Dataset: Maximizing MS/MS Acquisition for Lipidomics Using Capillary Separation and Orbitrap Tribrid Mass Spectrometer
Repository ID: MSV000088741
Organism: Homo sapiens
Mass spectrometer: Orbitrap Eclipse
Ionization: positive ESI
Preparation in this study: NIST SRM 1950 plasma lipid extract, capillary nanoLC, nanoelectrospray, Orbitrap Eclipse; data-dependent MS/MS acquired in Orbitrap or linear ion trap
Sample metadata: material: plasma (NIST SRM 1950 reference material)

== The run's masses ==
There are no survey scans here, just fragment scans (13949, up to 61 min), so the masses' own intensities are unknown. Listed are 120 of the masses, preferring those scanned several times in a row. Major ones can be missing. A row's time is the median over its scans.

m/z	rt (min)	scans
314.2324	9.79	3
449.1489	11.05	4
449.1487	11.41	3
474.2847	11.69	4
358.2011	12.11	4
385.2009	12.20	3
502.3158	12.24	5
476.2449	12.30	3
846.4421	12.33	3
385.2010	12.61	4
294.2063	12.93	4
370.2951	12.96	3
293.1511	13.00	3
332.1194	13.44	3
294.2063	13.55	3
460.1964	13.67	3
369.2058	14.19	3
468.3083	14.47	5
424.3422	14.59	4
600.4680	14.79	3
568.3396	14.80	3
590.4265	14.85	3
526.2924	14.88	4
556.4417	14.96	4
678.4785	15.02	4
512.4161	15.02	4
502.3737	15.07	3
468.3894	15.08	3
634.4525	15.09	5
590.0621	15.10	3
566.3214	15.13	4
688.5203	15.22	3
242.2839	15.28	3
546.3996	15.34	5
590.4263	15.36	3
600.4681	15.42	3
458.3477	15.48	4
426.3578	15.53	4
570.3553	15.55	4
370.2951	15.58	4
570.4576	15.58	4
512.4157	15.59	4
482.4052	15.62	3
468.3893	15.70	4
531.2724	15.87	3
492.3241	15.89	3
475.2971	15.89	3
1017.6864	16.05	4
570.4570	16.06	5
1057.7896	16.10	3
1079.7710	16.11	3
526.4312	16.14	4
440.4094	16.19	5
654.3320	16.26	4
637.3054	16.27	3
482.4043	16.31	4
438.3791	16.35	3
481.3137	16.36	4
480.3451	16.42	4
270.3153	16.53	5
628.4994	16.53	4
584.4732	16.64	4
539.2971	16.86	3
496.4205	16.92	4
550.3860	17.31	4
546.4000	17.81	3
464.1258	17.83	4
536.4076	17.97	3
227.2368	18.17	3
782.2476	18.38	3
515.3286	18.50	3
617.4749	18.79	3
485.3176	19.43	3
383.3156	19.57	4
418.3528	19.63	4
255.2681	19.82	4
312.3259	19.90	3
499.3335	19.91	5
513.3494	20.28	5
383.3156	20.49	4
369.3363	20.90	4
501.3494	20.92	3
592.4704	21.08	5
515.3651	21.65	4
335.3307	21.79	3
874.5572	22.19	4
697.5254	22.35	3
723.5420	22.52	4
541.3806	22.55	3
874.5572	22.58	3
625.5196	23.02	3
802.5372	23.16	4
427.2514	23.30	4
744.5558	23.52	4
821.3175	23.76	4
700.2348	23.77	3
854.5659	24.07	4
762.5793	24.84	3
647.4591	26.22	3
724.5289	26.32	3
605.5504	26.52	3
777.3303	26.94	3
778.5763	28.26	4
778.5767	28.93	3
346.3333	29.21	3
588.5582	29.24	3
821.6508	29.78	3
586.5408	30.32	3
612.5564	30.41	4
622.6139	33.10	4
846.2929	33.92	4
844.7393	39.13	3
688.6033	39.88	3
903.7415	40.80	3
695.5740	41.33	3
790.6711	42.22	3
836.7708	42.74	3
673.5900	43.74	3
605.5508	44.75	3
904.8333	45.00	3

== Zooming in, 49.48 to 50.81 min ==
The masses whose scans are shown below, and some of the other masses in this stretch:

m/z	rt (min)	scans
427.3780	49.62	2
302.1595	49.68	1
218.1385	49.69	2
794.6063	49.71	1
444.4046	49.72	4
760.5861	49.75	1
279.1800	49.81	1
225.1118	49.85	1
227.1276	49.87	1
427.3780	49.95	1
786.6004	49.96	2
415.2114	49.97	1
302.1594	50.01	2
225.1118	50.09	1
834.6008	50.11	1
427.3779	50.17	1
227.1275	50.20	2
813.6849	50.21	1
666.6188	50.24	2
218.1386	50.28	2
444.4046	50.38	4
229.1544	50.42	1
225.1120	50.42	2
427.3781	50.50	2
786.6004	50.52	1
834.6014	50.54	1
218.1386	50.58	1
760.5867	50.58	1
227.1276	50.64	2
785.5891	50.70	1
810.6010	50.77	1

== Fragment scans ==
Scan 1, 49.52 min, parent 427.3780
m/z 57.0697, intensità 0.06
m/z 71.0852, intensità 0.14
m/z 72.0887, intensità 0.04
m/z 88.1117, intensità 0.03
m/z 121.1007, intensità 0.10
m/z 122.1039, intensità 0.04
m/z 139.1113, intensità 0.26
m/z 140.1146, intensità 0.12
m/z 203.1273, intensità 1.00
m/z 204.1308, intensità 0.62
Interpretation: Ion C26H51O4+, likely [M+H]+ of C26H50O4; structure open. Class: Fatty Acyls.
Peaks:
m/z 203.1273 C10H19O4+
m/z 139.1113 C9H15O+
m/z 121.1007 C9H13+
m/z 71.0852 C5H11+
m/z 57.0697 C4H9+

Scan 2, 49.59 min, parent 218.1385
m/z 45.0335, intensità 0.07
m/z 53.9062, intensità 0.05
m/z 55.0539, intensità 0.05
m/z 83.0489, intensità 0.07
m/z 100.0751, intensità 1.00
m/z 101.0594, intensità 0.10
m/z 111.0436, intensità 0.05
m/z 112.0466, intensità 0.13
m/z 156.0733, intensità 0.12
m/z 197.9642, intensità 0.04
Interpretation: The ion is C10H20NO4+.
Peaks:
m/z 111.0436 C6H7O2+
m/z 101.0594 C5H9O2+
m/z 100.0751 C5H10NO+
m/z 83.0489 C5H7O+
m/z 55.0539 C4H7+
m/z 45.0335 C2H5O+

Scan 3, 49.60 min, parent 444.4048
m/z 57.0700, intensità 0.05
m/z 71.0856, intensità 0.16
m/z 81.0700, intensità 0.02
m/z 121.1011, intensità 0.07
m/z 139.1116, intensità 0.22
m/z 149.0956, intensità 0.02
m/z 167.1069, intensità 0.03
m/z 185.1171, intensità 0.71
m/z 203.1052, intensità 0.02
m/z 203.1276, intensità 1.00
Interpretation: The ion is C26H54NO4+. Class: Fatty Acyls.
Peaks:
m/z 203.1276 C10H19O4+
m/z 185.1171 C10H17O3+
m/z 139.1116 C9H15O+
m/z 121.1011 C9H13+
m/z 71.0856 C5H11+
m/z 57.0700 C4H9+

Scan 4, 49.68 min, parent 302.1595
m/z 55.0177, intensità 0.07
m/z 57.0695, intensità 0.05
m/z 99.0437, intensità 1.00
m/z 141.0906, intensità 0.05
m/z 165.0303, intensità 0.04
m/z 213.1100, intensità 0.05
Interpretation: Ion C14H24NO6+, likely [M+NH4]+ of C14H20O6; structure open.
Peaks:
m/z 141.0906 C8H13O2+
m/z 99.0437 C5H7O2+
m/z 57.0695 C4H9+
m/z 55.0177 C3H3O+

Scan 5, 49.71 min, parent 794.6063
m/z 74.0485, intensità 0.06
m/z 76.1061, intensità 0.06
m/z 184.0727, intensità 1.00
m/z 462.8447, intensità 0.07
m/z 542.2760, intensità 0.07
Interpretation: Lipid: PC O-38:5 (C46H84NO7P, [M+H]+). Only the total of carbons and double bonds is known.
Peaks:
m/z 184.0727 C5H15NO4P+

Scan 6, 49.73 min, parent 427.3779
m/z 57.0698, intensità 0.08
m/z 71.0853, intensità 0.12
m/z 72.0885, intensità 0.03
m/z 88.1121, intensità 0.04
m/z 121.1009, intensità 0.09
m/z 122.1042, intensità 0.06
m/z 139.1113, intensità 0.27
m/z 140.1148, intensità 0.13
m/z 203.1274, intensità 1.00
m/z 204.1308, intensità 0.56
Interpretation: Ion C26H51O4+, likely [M+H]+ of C26H50O4; structure open. Class: Fatty Acyls.
Peaks:
m/z 203.1274 C10H19O4+
m/z 139.1113 C9H15O+
m/z 121.1009 C9H13+
m/z 71.0853 C5H11+
m/z 57.0698 C4H9+

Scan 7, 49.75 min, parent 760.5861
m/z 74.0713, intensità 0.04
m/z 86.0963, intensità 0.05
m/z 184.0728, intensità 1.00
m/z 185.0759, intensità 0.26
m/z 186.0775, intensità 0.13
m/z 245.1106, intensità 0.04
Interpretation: Fragments are those of a phosphatidylcholine. Mass fits PC 34:1, C42H82NO8P, as [M+H]+.
Peaks:
m/z 184.0728 C5H15NO4P+
m/z 86.0963 C5H12N+

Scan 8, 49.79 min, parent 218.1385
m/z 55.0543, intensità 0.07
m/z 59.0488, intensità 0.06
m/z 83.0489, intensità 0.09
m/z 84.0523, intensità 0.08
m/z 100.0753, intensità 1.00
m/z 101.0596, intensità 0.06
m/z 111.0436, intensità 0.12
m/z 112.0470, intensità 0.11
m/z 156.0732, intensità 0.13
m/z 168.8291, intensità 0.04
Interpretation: The ion is C10H20NO4+.
Peaks:
m/z 111.0436 C6H7O2+
m/z 101.0596 C5H9O2+
m/z 100.0753 C5H10NO+
m/z 83.0489 C5H7O+
m/z 59.0488 C3H7O+
m/z 55.0543 C4H7+

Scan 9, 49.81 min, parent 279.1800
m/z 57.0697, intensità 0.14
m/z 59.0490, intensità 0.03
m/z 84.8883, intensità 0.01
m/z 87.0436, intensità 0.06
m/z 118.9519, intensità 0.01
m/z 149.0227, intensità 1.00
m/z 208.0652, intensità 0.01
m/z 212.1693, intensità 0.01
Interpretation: Best ion formula, uncertain: C13H27O6+.

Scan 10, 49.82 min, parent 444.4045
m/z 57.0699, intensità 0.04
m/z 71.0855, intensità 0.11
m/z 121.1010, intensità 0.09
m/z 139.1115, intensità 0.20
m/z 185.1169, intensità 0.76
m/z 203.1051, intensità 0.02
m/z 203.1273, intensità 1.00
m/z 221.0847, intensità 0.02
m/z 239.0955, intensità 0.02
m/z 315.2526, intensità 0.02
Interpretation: The ion is C26H54NO4+.
Peaks:
m/z 203.1273 C10H19O4+
m/z 185.1169 C10H17O3+
m/z 139.1115 C9H15O+
m/z 121.1010 C9H13+
m/z 71.0855 C5H11+
m/z 57.0699 C4H9+

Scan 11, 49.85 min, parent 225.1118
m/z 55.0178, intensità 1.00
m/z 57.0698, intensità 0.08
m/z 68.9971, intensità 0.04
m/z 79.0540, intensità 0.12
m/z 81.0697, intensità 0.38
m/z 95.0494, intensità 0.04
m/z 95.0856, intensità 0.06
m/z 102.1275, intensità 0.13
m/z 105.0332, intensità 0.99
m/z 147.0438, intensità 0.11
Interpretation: Ion C12H17O4+, likely [M+H]+ of C12H16O4; structure open.
Possible structures for C12H16O4 [M+H]+ (probability):
0.10 (2-prop-2-enoyloxycyclohexyl) prop-2-enoate, C=CC(=O)OC1CCCCC1OC(=O)C=C
0.08 (4-prop-2-enoyloxycyclohexyl) prop-2-enoate, C=CC(=O)OC1CCC(OC(=O)C=C)CC1
0.03 (3-prop-2-enoyloxycyclohexyl) prop-2-enoate, C=CC(=O)OC1CCCC(OC(=O)C=C)C1
0.79 something else
Peaks:
m/z 147.0438 C9H7O2+
m/z 105.0332 C7H5O+
m/z 95.0856 C7H11+
m/z 81.0697 C6H9+
m/z 79.0540 C6H7+
m/z 68.9971 C3HO2+
m/z 57.0698 C4H9+
m/z 55.0178 C3H3O+

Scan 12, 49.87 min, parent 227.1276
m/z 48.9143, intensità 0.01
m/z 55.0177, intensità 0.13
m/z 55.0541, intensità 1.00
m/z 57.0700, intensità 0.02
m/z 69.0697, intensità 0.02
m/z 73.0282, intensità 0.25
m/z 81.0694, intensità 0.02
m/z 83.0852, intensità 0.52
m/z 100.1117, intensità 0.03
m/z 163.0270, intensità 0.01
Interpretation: Ion C12H19O4+, likely [M+H]+ of C12H18O4; structure open.
Possible structures for C12H18O4 [M+H]+ (probability):
0.49 1,6-Bis(acryloyloxy)hexane, C=CC(=O)OCCCCCCOC(=O)C=C
0.07 (3-methyl-5-prop-2-enoyloxypentyl) prop-2-enoate, C=CC(=O)OCCC(C)CCOC(=O)C=C
0.04 2-prop-2-enoyloxyhexyl prop-2-enoate, C=CC(=O)OCC(CCCC)OC(=O)C=C
0.04 5-prop-2-enoyloxyhexyl prop-2-enoate, C=CC(=O)OCCCCC(C)OC(=O)C=C
0.36 something else
Peaks:
m/z 83.0852 C6H11+
m/z 73.0282 C3H5O2+
m/z 55.0541 C4H7+
m/z 55.0177 C3H3O+

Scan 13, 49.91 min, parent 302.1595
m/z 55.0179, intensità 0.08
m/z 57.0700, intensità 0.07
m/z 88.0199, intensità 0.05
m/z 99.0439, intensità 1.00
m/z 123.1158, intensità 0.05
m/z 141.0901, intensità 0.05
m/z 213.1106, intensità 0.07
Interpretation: Ion C14H24NO6+, likely [M+NH4]+ of C14H20O6; structure open.
Peaks:
m/z 213.1106 C11H17O4+ (loss of C3H7NO2)
m/z 141.0901 C8H13O2+
m/z 123.1158 C9H15+
m/z 99.0439 C5H7O2+
m/z 57.0700 C4H9+
m/z 55.0179 C3H3O+

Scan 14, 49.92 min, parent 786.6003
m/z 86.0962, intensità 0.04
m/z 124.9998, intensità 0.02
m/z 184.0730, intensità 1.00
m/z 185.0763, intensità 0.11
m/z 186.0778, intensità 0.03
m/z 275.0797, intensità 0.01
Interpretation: Level 3: PC 36:2 | C44H84NO8P | [M+H]+.
Peaks:
m/z 184.0730 C5H15NO4P+

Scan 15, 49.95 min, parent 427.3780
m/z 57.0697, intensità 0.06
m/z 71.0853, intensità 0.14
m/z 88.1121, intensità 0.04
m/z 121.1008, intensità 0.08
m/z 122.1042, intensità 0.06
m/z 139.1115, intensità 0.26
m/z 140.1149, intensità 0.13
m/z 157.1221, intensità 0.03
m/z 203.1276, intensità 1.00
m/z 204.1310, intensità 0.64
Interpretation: Ion C26H51O4+, likely [M+H]+ of C26H50O4; structure open. Class: Fatty Acyls.
Peaks:
m/z 203.1276 C10H19O4+
m/z 139.1115 C9H15O+
m/z 121.1008 C9H13+
m/z 71.0853 C5H11+
m/z 57.0697 C4H9+

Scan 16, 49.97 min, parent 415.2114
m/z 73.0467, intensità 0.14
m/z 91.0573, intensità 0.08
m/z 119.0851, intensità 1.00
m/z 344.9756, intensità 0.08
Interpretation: The ion is C24H31O6+.
Peaks:
m/z 119.0851 C9H11+

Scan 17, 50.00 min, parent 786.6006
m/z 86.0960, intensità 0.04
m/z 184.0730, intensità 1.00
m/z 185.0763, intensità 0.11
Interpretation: The ion is C44H85NO8P+. Class: Glycerophospholipids.
Peaks:
m/z 184.0730 C5H15NO4P+

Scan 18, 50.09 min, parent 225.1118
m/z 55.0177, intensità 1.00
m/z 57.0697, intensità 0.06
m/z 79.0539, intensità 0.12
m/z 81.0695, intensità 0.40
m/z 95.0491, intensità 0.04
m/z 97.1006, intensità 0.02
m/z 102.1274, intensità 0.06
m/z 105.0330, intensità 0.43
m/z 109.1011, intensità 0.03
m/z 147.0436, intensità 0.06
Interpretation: Ion C12H17O4+, likely [M+H]+ of C12H16O4; structure open.
Possible structures for C12H16O4 [M+H]+ (probability):
0.10 (2-prop-2-enoyloxycyclohexyl) prop-2-enoate, C=CC(=O)OC1CCCCC1OC(=O)C=C
0.08 (4-prop-2-enoyloxycyclohexyl) prop-2-enoate, C=CC(=O)OC1CCC(OC(=O)C=C)CC1
0.03 (3-prop-2-enoyloxycyclohexyl) prop-2-enoate, C=CC(=O)OC1CCCC(OC(=O)C=C)C1
0.79 something else
Peaks:
m/z 147.0436 C9H7O2+
m/z 105.0330 C7H5O+
m/z 95.0491 C6H7O+
m/z 81.0695 C6H9+
m/z 79.0539 C6H7+
m/z 57.0697 C4H9+
m/z 55.0177 C3H3O+

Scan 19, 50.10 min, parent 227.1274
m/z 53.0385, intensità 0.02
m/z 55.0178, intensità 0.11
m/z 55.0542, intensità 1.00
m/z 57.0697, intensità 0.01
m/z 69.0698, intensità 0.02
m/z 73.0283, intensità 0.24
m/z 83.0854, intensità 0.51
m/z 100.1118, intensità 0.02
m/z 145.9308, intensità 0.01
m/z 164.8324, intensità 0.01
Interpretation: Ion C12H19O4+, likely [M+H]+ of C12H18O4; structure open.
Possible structures for C12H18O4 [M+H]+ (probability):
0.49 1,6-Bis(acryloyloxy)hexane, C=CC(=O)OCCCCCCOC(=O)C=C
0.07 (3-methyl-5-prop-2-enoyloxypentyl) prop-2-enoate, C=CC(=O)OCCC(C)CCOC(=O)C=C
0.04 2-prop-2-enoyloxyhexyl prop-2-enoate, C=CC(=O)OCC(CCCC)OC(=O)C=C
0.04 5-prop-2-enoyloxyhexyl prop-2-enoate, C=CC(=O)OCCCCC(C)OC(=O)C=C
0.36 something else
Peaks:
m/z 83.0854 C6H11+
m/z 73.0283 C3H5O2+
m/z 55.0542 C4H7+
m/z 55.0178 C3H3O+

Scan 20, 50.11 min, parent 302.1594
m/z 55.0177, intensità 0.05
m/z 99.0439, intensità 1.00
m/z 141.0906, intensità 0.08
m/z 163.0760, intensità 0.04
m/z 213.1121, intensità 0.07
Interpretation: Ion C14H24NO6+, likely [M+NH4]+ of C14H20O6; structure open.
Peaks:
m/z 213.1121 C11H17O4+ (loss of C3H7NO2)
m/z 141.0906 C8H13O2+
m/z 99.0439 C5H7O2+
m/z 55.0177 C3H3O+

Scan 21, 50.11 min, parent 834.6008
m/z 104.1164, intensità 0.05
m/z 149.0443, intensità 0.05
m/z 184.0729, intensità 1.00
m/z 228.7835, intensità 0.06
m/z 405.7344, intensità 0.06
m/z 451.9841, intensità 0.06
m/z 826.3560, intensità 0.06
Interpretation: PC 40:6, C48H84NO8P, [M+H]+; phosphatidylcholine by its class-specific fragments.
Peaks:
m/z 184.0729 C5H15NO4P+
m/z 149.0443 C5H9O5+

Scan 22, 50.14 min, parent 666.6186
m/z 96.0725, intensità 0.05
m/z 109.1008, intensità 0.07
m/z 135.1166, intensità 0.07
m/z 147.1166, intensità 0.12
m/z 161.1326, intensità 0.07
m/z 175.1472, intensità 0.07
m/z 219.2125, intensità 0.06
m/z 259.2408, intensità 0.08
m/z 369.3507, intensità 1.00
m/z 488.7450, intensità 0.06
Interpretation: Fragments are those of a cholesteryl ester. Mass fits CE 18:2, C45H76O2, as [M+NH4]+.
Peaks:
m/z 369.3507 C27H45+
m/z 259.2408 C19H31+
m/z 175.1472 C13H19+
m/z 161.1326 C12H17+
m/z 147.1166 C11H15+
m/z 135.1166 C10H15+
m/z 109.1008 C8H13+

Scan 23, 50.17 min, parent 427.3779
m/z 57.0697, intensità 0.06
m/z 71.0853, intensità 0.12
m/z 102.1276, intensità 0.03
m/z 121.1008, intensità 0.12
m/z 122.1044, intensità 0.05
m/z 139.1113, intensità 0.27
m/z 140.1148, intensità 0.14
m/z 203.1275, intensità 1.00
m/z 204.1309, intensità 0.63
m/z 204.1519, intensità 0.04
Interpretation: Ion C26H51O4+, likely [M+H]+ of C26H50O4; structure open. Class: Fatty Acyls.
Peaks:
m/z 203.1275 C10H19O4+
m/z 139.1113 C9H15O+
m/z 121.1008 C9H13+
m/z 71.0853 C5H11+
m/z 57.0697 C4H9+

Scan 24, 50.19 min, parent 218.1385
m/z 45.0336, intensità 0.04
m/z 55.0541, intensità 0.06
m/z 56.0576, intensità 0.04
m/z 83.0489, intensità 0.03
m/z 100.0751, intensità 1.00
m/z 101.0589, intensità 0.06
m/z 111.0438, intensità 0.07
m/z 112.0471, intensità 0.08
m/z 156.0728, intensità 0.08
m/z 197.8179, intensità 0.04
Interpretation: The ion is C10H20NO4+.
Peaks:
m/z 111.0438 C6H7O2+
m/z 101.0589 C5H9O2+
m/z 100.0751 C5H10NO+
m/z 55.0541 C4H7+

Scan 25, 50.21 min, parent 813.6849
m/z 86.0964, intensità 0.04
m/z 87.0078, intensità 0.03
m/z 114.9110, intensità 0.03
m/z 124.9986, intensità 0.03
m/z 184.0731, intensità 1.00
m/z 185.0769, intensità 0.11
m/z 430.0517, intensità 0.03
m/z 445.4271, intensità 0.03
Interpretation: Lipid: SM 42:2;O2 (C47H93N2O6P, [M+H]+). Only the total of carbons and double bonds is known.
Peaks:
m/z 184.0731 C5H15NO4P+

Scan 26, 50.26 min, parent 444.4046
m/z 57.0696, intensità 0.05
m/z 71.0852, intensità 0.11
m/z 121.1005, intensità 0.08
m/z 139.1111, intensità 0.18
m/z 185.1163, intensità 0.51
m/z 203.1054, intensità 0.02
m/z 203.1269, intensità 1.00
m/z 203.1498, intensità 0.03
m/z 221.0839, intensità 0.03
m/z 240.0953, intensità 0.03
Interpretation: Ion C26H54NO4+, likely [M+NH4]+ of C26H50O4; structure open. Class: Fatty Acyls.
Possible structures for C26H50O4 [M+NH4]+ (probability):
0.22 bis (2ethylhexyl) sebacate, CCCCC(CC)COC(=O)CCCCCCCCC(=O)OCC(CC)CCCC
0.08 Dioctyl sebacate, CCCCCCCCOC(=O)CCCCCCCCC(=O)OCCCCCCCC
0.70 something else
Peaks:
m/z 203.1269 C10H19O4+
m/z 185.1163 C10H17O3+
m/z 139.1111 C9H15O+
m/z 121.1005 C9H13+
m/z 71.0852 C5H11+
m/z 57.0696 C4H9+

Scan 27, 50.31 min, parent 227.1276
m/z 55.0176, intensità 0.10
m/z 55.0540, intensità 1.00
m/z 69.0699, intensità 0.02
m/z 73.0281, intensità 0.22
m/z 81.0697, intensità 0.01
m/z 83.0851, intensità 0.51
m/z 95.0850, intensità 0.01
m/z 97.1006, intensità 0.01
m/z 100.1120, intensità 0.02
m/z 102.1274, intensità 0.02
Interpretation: Ion C12H19O4+, likely [M+H]+ of C12H18O4; structure open.
Possible structures for C12H18O4 [M+H]+ (probability):
0.49 1,6-Bis(acryloyloxy)hexane, C=CC(=O)OCCCCCCOC(=O)C=C
0.07 (3-methyl-5-prop-2-enoyloxypentyl) prop-2-enoate, C=CC(=O)OCCC(C)CCOC(=O)C=C
0.04 2-prop-2-enoyloxyhexyl prop-2-enoate, C=CC(=O)OCC(CCCC)OC(=O)C=C
0.04 5-prop-2-enoyloxyhexyl prop-2-enoate, C=CC(=O)OCCCCC(C)OC(=O)C=C
0.36 something else
Peaks:
m/z 83.0851 C6H11+
m/z 73.0281 C3H5O2+
m/z 55.0540 C4H7+
m/z 55.0176 C3H3O+

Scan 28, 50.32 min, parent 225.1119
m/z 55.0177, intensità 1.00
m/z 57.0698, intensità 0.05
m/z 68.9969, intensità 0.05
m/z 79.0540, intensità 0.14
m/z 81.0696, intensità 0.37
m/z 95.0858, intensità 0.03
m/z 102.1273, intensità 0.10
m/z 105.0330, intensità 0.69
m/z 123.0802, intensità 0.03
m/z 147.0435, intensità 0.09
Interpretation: Ion C12H17O4+, likely [M+H]+ of C12H16O4; structure open.
Possible structures for C12H16O4 [M+H]+ (probability):
0.10 (2-prop-2-enoyloxycyclohexyl) prop-2-enoate, C=CC(=O)OC1CCCCC1OC(=O)C=C
0.08 (4-prop-2-enoyloxycyclohexyl) prop-2-enoate, C=CC(=O)OC1CCC(OC(=O)C=C)CC1
0.03 (3-prop-2-enoyloxycyclohexyl) prop-2-enoate, C=CC(=O)OC1CCCC(OC(=O)C=C)C1
0.79 something else
Peaks:
m/z 147.0435 C9H7O2+
m/z 105.0330 C7H5O+
m/z 81.0696 C6H9+
m/z 79.0540 C6H7+
m/z 68.9969 C3HO2+
m/z 57.0698 C4H9+
m/z 55.0177 C3H3O+

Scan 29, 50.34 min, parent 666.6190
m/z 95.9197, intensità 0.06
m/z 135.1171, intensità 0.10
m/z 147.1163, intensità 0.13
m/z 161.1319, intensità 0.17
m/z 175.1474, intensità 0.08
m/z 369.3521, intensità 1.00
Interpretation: Level 3: CE 18:2 | C45H76O2 | [M+NH4]+.
Peaks:
m/z 175.1474 C13H19+
m/z 161.1319 C12H17+
m/z 147.1163 C11H15+
m/z 135.1171 C10H15+

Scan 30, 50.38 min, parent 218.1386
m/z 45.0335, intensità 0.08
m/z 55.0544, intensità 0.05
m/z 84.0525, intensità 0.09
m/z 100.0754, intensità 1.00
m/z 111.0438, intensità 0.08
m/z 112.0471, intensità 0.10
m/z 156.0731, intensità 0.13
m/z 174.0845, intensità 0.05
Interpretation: The ion is C10H20NO4+.
Peaks:
m/z 111.0438 C6H7O2+
m/z 100.0754 C5H10NO+
m/z 55.0544 C4H7+
m/z 45.0335 C2H5O+

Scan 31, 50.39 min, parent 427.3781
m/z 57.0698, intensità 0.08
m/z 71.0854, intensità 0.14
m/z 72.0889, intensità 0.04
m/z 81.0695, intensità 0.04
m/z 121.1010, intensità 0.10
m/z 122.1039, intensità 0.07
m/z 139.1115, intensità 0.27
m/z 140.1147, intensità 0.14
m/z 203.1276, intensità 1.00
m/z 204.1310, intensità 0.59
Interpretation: Ion C26H51O4+, likely [M+H]+ of C26H50O4; structure open. Class: Fatty Acyls.
Peaks:
m/z 203.1276 C10H19O4+
m/z 139.1115 C9H15O+
m/z 121.1010 C9H13+
m/z 71.0854 C5H11+
m/z 57.0698 C4H9+

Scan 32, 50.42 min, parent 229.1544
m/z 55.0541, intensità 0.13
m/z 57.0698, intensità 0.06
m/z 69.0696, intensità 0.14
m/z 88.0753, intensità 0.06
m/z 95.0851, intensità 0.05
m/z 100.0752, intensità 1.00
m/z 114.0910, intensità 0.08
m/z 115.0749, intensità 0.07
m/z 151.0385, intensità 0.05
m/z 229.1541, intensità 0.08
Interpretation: Best ion formula, uncertain: C11H21N2O3+.
Peaks:
m/z 229.1541 precursor
m/z 115.0749 C6H11O2+
m/z 114.0910 C6H12NO+
m/z 100.0752 C5H10NO+
m/z 95.0851 C7H11+
m/z 88.0753 C4H10NO+
m/z 69.0696 C5H9+
m/z 57.0698 C4H9+
m/z 55.0541 C4H7+

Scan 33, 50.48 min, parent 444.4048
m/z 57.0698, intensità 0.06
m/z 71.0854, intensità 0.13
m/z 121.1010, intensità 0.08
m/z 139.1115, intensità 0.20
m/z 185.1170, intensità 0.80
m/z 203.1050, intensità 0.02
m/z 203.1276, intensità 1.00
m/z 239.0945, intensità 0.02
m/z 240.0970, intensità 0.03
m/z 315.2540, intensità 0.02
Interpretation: The ion is C26H54NO4+.
Peaks:
m/z 203.1276 C10H19O4+
m/z 185.1170 C10H17O3+
m/z 139.1115 C9H15O+
m/z 121.1010 C9H13+
m/z 71.0854 C5H11+
m/z 57.0698 C4H9+

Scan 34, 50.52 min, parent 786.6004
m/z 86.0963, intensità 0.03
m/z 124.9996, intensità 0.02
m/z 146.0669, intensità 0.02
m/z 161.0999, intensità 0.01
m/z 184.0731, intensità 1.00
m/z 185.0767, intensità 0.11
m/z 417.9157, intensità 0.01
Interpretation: [M+H]+ of PC 36:2, C44H84NO8P (rule-based lipid annotation). Only the total of carbons and double bonds is known.
Peaks:
m/z 184.0731 C5H15NO4P+

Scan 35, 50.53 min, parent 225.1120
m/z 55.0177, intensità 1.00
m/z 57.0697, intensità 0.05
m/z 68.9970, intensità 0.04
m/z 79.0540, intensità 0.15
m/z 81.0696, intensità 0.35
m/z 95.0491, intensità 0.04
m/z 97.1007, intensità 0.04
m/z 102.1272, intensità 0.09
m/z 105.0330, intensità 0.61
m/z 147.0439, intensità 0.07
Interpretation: Ion C12H17O4+, likely [M+H]+ of C12H16O4; structure open.
Possible structures for C12H16O4 [M+H]+ (probability):
0.10 (2-prop-2-enoyloxycyclohexyl) prop-2-enoate, C=CC(=O)OC1CCCCC1OC(=O)C=C
0.08 (4-prop-2-enoyloxycyclohexyl) prop-2-enoate, C=CC(=O)OC1CCC(OC(=O)C=C)CC1
0.03 (3-prop-2-enoyloxycyclohexyl) prop-2-enoate, C=CC(=O)OC1CCCC(OC(=O)C=C)C1
0.79 something else
Peaks:
m/z 147.0439 C9H7O2+
m/z 105.0330 C7H5O+
m/z 97.1007 C7H13+
m/z 81.0696 C6H9+
m/z 79.0540 C6H7+
m/z 68.9970 C3HO2+
m/z 57.0697 C4H9+
m/z 55.0177 C3H3O+

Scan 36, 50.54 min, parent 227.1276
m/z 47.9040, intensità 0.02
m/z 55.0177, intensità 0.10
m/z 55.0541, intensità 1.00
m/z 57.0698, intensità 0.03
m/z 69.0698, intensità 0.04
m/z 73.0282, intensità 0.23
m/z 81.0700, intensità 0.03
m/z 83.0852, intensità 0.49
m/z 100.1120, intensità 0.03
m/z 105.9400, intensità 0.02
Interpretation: Ion C12H19O4+, likely [M+H]+ of C12H18O4; structure open.
Possible structures for C12H18O4 [M+H]+ (probability):
0.49 1,6-Bis(acryloyloxy)hexane, C=CC(=O)OCCCCCCOC(=O)C=C
0.07 (3-methyl-5-prop-2-enoyloxypentyl) prop-2-enoate, C=CC(=O)OCCC(C)CCOC(=O)C=C
0.04 2-prop-2-enoyloxyhexyl prop-2-enoate, C=CC(=O)OCC(CCCC)OC(=O)C=C
0.04 5-prop-2-enoyloxyhexyl prop-2-enoate, C=CC(=O)OCCCCC(C)OC(=O)C=C
0.36 something else
Peaks:
m/z 83.0852 C6H11+
m/z 73.0282 C3H5O2+
m/z 55.0541 C4H7+
m/z 55.0177 C3H3O+

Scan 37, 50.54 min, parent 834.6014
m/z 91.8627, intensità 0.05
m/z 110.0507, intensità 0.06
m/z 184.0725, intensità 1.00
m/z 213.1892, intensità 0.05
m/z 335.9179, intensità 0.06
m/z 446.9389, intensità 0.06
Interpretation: phosphatidylcholine; PC 40:6; C48H84NO8P; [M+H]+. Sum composition; the individual chains are not resolved.
Peaks:
m/z 184.0725 C5H15NO4P+

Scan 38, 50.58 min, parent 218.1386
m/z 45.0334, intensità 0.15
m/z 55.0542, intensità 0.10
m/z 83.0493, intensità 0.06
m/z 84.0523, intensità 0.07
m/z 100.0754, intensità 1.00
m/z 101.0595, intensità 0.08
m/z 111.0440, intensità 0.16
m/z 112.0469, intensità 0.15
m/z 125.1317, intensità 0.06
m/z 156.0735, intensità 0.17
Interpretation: The ion is C10H20NO4+.
Peaks:
m/z 125.1317 C9H17+ (loss of CH3NO4)
m/z 111.0440 C6H7O2+
m/z 101.0595 C5H9O2+
m/z 100.0754 C5H10NO+
m/z 83.0493 C5H7O+
m/z 55.0542 C4H7+
m/z 45.0334 C2H5O+

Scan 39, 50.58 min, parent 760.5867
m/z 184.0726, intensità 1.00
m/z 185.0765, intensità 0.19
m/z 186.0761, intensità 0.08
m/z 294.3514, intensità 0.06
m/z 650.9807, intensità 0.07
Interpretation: PC 34:1, C42H82NO8P, [M+H]+; phosphatidylcholine by its class-specific fragments.
Peaks:
m/z 184.0726 C5H15NO4P+

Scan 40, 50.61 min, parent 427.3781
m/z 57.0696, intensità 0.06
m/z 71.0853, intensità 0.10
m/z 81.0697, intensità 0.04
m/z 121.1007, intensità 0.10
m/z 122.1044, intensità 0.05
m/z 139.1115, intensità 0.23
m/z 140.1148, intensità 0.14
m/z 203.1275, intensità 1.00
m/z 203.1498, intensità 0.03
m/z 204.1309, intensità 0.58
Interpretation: Ion C26H51O4+, likely [M+H]+ of C26H50O4; structure open. Class: Fatty Acyls.
Peaks:
m/z 203.1275 C10H19O4+
m/z 139.1115 C9H15O+
m/z 121.1007 C9H13+
m/z 81.0697 C6H9+
m/z 71.0853 C5H11+
m/z 57.0696 C4H9+

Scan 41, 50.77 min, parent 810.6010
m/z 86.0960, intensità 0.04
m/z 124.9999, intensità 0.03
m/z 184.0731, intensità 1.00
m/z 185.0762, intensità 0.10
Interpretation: Ion C46H85NO8P+, likely [M+H]+ of C46H84NO8P; structure open. Class: Glycerophospholipids.
Peaks:
m/z 184.0731 C5H15NO4P+
m/z 86.0960 C5H12N+

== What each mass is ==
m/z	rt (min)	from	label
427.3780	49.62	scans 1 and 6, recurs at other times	probably C26H50O4 [M+H]+ (perhaps background, or a peak's tail)
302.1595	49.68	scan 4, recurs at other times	probably C14H20O6 [M+NH4]+ (perhaps background, or a peak's tail)
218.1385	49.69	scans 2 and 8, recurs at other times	C10H20NO4+ (perhaps background, or a peak's tail)
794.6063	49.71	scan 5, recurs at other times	PC O-38:5, C46H84NO7P [M+H]+ (perhaps background, or a peak's tail)
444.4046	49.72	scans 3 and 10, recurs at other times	C26H54NO4+ (perhaps background, or a peak's tail)
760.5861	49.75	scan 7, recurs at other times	PC 34:1, C42H82NO8P [M+H]+ (perhaps background, or a peak's tail)
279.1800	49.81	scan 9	tentatively C13H27O6+
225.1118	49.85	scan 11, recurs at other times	probably C12H16O4 [M+H]+ (perhaps background, or a peak's tail)
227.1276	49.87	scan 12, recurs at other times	probably C12H18O4 [M+H]+ (perhaps background, or a peak's tail)
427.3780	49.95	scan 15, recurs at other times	probably C26H50O4 [M+H]+ (perhaps background, or a peak's tail)
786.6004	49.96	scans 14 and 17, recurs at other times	PC 36:2, C44H84NO8P [M+H]+ (perhaps background, or a peak's tail)
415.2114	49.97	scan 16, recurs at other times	C24H31O6+ (perhaps background, or a peak's tail)
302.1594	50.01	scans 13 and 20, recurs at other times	probably C14H20O6 [M+NH4]+ (perhaps background, or a peak's tail)
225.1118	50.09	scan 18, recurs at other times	probably C12H16O4 [M+H]+ (perhaps background, or a peak's tail)
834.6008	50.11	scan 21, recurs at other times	PC 40:6, C48H84NO8P [M+H]+ (perhaps background, or a peak's tail)
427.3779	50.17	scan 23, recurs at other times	probably C26H50O4 [M+H]+ (perhaps background, or a peak's tail)
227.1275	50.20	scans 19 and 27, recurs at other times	probably C12H18O4 [M+H]+ (perhaps background, or a peak's tail)
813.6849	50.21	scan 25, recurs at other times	SM 42:2;O2, C47H93N2O6P [M+H]+ (perhaps background, or a peak's tail)
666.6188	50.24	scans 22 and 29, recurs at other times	CE 18:2, C45H76O2 [M+NH4]+ (perhaps background, or a peak's tail)
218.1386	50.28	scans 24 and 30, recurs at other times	C10H20NO4+ (perhaps background, or a peak's tail)
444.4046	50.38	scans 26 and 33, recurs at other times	probably C26H50O4 [M+NH4]+ (perhaps background, or a peak's tail)
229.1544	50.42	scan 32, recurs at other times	tentatively C11H21N2O3+ (perhaps background, or a peak's tail)
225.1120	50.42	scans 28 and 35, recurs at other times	probably C12H16O4 [M+H]+ (perhaps background, or a peak's tail)
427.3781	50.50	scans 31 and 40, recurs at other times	probably C26H50O4 [M+H]+ (perhaps background, or a peak's tail)
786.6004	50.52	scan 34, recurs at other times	PC 36:2, C44H84NO8P [M+H]+ (perhaps background, or a peak's tail)
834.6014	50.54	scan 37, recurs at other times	PC 40:6, C48H84NO8P [M+H]+ (perhaps background, or a peak's tail)
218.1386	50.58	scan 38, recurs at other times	C10H20NO4+ (perhaps background, or a peak's tail)
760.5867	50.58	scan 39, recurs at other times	PC 34:1, C42H82NO8P [M+H]+ (perhaps background, or a peak's tail)
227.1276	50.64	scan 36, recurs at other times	probably C12H18O4 [M+H]+ (perhaps background, or a peak's tail)
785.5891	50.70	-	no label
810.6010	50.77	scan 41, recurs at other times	probably C46H84NO8P [M+H]+ (perhaps background, or a peak's tail)